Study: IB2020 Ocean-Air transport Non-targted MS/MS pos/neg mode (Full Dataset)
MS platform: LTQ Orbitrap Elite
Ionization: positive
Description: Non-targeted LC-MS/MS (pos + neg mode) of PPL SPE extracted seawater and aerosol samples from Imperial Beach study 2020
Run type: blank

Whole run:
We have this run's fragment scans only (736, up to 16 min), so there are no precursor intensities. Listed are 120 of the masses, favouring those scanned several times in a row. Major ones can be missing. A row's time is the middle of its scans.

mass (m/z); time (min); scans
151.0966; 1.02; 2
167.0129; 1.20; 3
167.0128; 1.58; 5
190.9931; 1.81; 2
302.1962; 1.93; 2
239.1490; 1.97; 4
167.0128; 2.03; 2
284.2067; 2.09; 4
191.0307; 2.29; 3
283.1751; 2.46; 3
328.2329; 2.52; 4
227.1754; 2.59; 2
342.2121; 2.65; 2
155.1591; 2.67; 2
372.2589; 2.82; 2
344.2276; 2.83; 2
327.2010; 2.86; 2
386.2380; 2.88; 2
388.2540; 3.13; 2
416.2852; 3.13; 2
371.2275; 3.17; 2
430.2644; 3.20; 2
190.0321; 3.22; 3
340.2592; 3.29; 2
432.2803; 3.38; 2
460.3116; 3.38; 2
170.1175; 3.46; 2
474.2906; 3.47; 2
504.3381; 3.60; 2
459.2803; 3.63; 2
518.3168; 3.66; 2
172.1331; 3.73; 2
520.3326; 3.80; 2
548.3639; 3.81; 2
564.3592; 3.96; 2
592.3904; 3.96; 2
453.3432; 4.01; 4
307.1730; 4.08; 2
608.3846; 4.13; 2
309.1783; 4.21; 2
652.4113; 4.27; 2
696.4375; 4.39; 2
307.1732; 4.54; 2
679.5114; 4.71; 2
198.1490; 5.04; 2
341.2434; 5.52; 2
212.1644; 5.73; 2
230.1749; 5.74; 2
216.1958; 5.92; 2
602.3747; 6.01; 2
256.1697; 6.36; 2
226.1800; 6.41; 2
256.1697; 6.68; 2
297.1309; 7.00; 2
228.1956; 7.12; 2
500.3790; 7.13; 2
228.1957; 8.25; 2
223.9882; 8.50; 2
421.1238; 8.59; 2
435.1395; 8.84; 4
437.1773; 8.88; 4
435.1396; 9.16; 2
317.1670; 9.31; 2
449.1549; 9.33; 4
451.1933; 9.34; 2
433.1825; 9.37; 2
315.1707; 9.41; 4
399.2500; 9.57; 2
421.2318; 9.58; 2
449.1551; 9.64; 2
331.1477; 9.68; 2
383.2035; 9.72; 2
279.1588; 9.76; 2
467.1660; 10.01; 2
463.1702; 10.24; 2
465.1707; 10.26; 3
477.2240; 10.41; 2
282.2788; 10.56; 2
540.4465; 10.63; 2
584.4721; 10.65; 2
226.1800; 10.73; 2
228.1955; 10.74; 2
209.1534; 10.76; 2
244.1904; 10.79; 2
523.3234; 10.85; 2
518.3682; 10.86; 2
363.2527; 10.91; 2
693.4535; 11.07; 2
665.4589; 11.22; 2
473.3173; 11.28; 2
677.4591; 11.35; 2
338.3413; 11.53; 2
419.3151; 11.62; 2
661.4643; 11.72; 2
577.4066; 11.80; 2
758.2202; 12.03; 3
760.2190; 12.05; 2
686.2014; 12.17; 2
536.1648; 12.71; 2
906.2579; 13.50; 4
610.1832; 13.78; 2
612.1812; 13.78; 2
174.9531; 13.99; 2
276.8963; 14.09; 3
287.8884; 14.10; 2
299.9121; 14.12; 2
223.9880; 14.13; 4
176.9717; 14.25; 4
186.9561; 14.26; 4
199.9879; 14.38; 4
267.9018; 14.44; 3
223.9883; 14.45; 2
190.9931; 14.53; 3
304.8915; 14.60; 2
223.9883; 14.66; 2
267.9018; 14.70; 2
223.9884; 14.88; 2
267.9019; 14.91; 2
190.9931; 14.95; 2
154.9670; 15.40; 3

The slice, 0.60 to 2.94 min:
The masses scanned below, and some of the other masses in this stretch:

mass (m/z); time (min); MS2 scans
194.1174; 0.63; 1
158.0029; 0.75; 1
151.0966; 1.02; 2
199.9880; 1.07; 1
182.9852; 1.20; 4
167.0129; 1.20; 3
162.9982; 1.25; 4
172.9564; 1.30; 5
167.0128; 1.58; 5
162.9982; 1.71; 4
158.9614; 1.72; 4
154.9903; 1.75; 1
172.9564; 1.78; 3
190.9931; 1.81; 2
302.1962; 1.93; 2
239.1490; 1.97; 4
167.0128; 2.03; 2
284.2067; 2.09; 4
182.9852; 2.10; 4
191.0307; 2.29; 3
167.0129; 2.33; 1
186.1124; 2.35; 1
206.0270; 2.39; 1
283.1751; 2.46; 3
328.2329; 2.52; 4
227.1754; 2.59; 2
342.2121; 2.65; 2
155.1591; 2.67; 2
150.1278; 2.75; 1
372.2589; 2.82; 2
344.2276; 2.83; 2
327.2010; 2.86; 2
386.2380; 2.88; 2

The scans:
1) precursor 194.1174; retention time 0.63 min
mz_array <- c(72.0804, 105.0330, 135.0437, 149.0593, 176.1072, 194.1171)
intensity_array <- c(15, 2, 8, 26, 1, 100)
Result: Likely formula C11H15NO2 ([M+H]+, ion C11H16NO2+). (p = 0.93).
Ranked candidates for C11H15NO2 [M+H]+: N-ethyl-N-(2-hydroxyethyl)benzamide, CCN(CCO)C(=O)c1ccccc1: 0.26; 2-(Dimethylamino)ethyl benzoate, CN(C)CCOC(=O)c1ccccc1: 0.09; 3-[1-(dimethylamino)ethoxy]benzaldehyde, CC(Oc1cccc(C=O)c1)N(C)C: 0.08; none of these: 0.57

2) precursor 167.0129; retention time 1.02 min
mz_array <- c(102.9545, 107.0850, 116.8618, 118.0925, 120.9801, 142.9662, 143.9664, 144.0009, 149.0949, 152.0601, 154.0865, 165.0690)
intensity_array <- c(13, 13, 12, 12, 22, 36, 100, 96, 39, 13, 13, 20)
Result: Reads as inorganic or metal-containing ion. A better scan would help confirm this. (p = 0.78)

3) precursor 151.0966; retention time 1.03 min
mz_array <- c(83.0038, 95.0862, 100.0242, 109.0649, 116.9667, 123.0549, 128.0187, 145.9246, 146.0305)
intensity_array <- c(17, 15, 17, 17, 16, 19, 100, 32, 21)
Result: Ion formula C6H15O4+; adduct and structure open. A better scan would help confirm this.

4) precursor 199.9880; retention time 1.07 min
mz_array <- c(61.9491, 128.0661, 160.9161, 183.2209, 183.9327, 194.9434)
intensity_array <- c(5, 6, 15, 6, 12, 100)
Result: Reads as inorganic or metal-containing ion. (p = 0.80)

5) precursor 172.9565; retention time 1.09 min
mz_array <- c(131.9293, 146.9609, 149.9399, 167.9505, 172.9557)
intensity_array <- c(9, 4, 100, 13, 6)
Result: Reads as inorganic or metal-containing ion. (p = 0.80)

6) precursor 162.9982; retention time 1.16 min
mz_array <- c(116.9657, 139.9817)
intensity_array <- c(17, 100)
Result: Reads as inorganic or metal-containing ion. (p = 0.80)

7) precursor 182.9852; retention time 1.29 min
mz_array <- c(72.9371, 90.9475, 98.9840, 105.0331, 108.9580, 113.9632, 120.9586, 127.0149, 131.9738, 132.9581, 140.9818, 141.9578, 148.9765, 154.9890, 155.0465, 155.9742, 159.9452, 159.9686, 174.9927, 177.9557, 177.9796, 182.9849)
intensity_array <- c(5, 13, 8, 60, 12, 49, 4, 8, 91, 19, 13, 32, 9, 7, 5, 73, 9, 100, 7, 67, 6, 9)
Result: Reads as inorganic or metal-containing ion. (p = 0.80)

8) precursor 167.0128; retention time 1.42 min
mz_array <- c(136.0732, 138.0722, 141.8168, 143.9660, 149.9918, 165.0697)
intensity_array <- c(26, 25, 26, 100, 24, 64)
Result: Reads as inorganic or metal-containing ion. A better scan would help confirm this. (p = 0.76)

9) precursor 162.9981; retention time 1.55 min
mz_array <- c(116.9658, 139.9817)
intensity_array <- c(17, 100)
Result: Reads as inorganic or metal-containing ion. (p = 0.80)

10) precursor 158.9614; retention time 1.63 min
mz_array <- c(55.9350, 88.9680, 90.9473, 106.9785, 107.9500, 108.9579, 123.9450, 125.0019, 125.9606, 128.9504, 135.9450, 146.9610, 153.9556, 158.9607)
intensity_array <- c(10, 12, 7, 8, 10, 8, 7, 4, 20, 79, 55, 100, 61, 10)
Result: Reads as salt cluster ion. (p = 0.80)

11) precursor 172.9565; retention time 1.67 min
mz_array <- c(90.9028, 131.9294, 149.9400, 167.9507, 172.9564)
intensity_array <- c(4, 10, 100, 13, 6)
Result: Reads as inorganic or metal-containing ion. (p = 0.80)

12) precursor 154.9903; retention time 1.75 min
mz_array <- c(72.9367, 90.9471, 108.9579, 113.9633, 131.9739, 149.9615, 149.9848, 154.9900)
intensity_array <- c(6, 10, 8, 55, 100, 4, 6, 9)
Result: Reads as inorganic or metal-containing ion. (p = 0.80)

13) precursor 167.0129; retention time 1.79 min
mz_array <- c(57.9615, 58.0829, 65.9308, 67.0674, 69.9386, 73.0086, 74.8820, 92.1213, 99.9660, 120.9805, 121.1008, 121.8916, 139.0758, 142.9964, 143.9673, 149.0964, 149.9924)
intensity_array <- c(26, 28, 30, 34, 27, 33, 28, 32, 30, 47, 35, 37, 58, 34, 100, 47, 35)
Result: Reads as inorganic or metal-containing ion. A better scan would help confirm this. (p = 0.78)

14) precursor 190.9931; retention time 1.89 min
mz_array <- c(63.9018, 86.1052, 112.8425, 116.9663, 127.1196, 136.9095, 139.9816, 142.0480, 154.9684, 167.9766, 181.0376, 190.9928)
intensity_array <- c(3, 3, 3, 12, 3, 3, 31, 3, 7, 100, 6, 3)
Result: Reads as inorganic or metal-containing ion. (p = 0.80)

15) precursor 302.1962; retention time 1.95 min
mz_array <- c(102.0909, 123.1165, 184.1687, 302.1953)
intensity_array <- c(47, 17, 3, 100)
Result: [M+H]+ of C15H27NO5; best candidate, uncertain: CC1(C)CC(OC(=O)CCC(=O)O)CC(C)(C)N1CCO. (p = 0.64).
Ranked candidates for C15H27NO5 [M+H]+: CC1(C)CC(OC(=O)CCC(=O)O)CC(C)(C)N1CCO: 0.64; CC1(C)CC(O)CC(C)(C)N1CCOC(=O)CCC(=O)O: 0.05; CCON1C(C)(C)CC(OC(=O)CCC(=O)O)CC1(C)C: 0.04; CC(O)N1C(C)(C)CC(OC(=O)CCC(=O)O)CC1(C)C: 0.03; none of these: 0.24

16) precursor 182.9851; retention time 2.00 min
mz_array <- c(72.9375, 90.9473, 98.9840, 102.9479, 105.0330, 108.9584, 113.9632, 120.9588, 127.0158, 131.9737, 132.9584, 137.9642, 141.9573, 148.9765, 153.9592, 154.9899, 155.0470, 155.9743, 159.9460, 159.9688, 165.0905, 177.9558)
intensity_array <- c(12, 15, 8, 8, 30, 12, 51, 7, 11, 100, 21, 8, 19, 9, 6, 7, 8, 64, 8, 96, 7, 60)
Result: Reads as inorganic or metal-containing ion. (p = 0.80)

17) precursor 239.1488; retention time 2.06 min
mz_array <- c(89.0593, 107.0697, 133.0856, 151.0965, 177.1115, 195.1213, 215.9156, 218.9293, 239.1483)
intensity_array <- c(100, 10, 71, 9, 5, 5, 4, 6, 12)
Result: [M+H]+ of C10H22O6; best candidate, uncertain: pentaethylene glycol, OCCOCCOCCOCCOCCO. (p = 0.61). Class: Organooxygen compounds.
Ranked candidates for C10H22O6 [M+H]+: pentaethylene glycol, OCCOCCOCCOCCOCCO: 0.61; none of these: 0.39

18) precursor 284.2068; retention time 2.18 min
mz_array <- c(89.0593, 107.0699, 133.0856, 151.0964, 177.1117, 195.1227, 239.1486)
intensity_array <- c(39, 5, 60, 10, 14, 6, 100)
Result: Likely formula C12H26O6 ([M+NH4]+, ion C12H30NO6+). (p = 0.92). Class: Organooxygen compounds.
Ranked candidates for C12H26O6 [M+NH4]+: 3,6,9,12,15-Pentaoxaheptadecan-1-ol, CCOCCOCCOCCOCCOCCO: 0.52; none of these: 0.48

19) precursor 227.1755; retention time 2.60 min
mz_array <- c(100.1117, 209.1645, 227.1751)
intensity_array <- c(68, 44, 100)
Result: Ion formula C12H23N2O2+; adduct and structure open. (p = 1.00)

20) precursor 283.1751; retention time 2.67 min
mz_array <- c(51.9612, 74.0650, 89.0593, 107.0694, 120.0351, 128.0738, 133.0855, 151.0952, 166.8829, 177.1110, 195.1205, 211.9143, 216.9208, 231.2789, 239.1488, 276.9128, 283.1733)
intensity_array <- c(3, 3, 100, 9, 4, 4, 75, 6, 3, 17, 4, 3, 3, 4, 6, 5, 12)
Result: [M+H]+ of Hexaethylene glycol (C12H26O7); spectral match. OCCOCCOCCOCCOCCOCCO. Class: Organooxygen compounds.

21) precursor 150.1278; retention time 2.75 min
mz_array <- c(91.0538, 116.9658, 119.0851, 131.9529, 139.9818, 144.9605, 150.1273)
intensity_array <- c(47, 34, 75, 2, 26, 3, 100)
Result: Ion formula C10H16N+; adduct and structure open. (p = 1.00) Class: Benzene and substituted derivatives.

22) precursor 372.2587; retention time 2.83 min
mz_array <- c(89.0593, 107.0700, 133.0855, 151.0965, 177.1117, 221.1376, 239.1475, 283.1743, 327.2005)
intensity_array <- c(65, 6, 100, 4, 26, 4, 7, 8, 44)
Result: Likely formula C16H34O8 ([M+NH4]+, ion C16H38NO8+). (p = 0.95). Class: Organooxygen compounds.
Ranked candidates for C16H34O8 [M+NH4]+: CCOCCOCCOCCOCCOCCOCCOCCO: 0.20; none of these: 0.80

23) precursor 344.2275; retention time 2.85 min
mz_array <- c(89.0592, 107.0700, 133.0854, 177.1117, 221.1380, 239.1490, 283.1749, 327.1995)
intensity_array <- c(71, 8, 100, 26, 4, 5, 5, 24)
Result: C14H30O8, seen as [M+NH4]+; assigned to heptaethylene glycol, OCCOCCOCCOCCOCCOCCOCCO. (p = 0.95). Class: Organooxygen compounds.
Ranked candidates for C14H30O8 [M+NH4]+: heptaethylene glycol, OCCOCCOCCOCCOCCOCCOCCO: 0.95; none of these: 0.05

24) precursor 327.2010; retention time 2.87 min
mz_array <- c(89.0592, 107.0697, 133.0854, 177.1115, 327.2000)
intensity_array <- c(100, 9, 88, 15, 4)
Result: Appears at about the same time as scan 23, and together they fit one molecule, C14H30O8, as [M+NH4]+ there and [M+H]+ here. That would make the ion C14H31O8+.

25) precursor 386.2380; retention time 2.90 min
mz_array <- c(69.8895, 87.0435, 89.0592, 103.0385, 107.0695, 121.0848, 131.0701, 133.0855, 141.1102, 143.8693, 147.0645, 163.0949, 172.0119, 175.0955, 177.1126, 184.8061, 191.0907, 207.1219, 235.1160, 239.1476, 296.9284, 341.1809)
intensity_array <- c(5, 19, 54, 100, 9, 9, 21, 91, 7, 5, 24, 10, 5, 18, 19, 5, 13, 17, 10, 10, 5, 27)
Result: Likely formula C16H32O9 ([M+NH4]+, ion C16H36NO9+). (p = 0.95).
Ranked candidates for C16H32O9 [M+NH4]+: CCOC(=O)COCCOCCOCCOCCOCCOCCO: 0.14; none of these: 0.86

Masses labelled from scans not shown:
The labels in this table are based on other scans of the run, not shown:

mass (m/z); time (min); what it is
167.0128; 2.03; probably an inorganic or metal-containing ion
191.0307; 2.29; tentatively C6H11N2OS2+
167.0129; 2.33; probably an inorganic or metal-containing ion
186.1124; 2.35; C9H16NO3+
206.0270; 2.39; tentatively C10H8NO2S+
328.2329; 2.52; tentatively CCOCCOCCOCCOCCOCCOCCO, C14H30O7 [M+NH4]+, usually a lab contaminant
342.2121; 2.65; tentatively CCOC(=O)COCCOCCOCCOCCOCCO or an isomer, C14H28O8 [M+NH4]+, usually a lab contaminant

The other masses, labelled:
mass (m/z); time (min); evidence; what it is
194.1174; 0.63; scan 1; probably C11H15NO2 [M+H]+
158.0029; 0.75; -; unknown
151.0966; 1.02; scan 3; probably C6H15O4+
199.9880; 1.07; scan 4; probably an inorganic or metal-containing ion
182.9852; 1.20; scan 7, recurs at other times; probably an inorganic or metal-containing ion (perhaps background, or a peak's tail)
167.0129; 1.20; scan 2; probably an inorganic or metal-containing ion
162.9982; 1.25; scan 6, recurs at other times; probably an inorganic or metal-containing ion (perhaps background, or a peak's tail)
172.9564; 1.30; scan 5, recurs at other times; probably an inorganic or metal-containing ion (perhaps background, or a peak's tail)
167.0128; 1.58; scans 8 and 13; probably an inorganic or metal-containing ion
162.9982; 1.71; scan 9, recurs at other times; probably an inorganic or metal-containing ion (perhaps background, or a peak's tail)
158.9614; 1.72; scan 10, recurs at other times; probably a salt cluster ion (perhaps background, or a peak's tail)
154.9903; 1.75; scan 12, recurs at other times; probably an inorganic or metal-containing ion (perhaps background, or a peak's tail)
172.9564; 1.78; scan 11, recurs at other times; probably an inorganic or metal-containing ion (perhaps background, or a peak's tail)
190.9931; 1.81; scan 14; probably an inorganic or metal-containing ion
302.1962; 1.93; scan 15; tentatively CC1(C)CC(OC(=O)CCC(=O)O)CC(C)(C)N1CCO, C15H27NO5 [M+H]+, usually a lab contaminant
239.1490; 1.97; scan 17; tentatively pentaethylene glycol, C10H22O6 [M+H]+, usually a lab contaminant
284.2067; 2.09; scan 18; probably C12H26O6 [M+NH4]+, in a PEG-type series, so probably a contaminant
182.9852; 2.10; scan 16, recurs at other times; probably an inorganic or metal-containing ion (perhaps background, or a peak's tail)
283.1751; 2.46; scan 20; putatively Hexaethylene glycol, C12H26O7 [M+H]+, usually a lab contaminant
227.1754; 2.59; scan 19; C12H23N2O2+
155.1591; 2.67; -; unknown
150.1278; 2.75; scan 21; C10H16N+
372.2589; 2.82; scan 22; probably C16H34O8 [M+NH4]+, in a PEG-type series, so probably a contaminant
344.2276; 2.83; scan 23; heptaethylene glycol, C14H30O8 [M+NH4]+, usually a lab contaminant
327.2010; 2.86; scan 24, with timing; probably [M+H]+ of the molecule that gives 344.2276 (heptaethylene glycol), usually a lab contaminant
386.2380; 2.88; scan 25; probably C16H32O9 [M+NH4]+, in a PEG-type series, so probably a contaminant

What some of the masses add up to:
- At 2.83 min, 2 masses probably come from one molecule, heptaethylene glycol (C14H30O8), usually a lab contaminant: 344.2276 [M+NH4]+ and 327.2010 [M+H]+.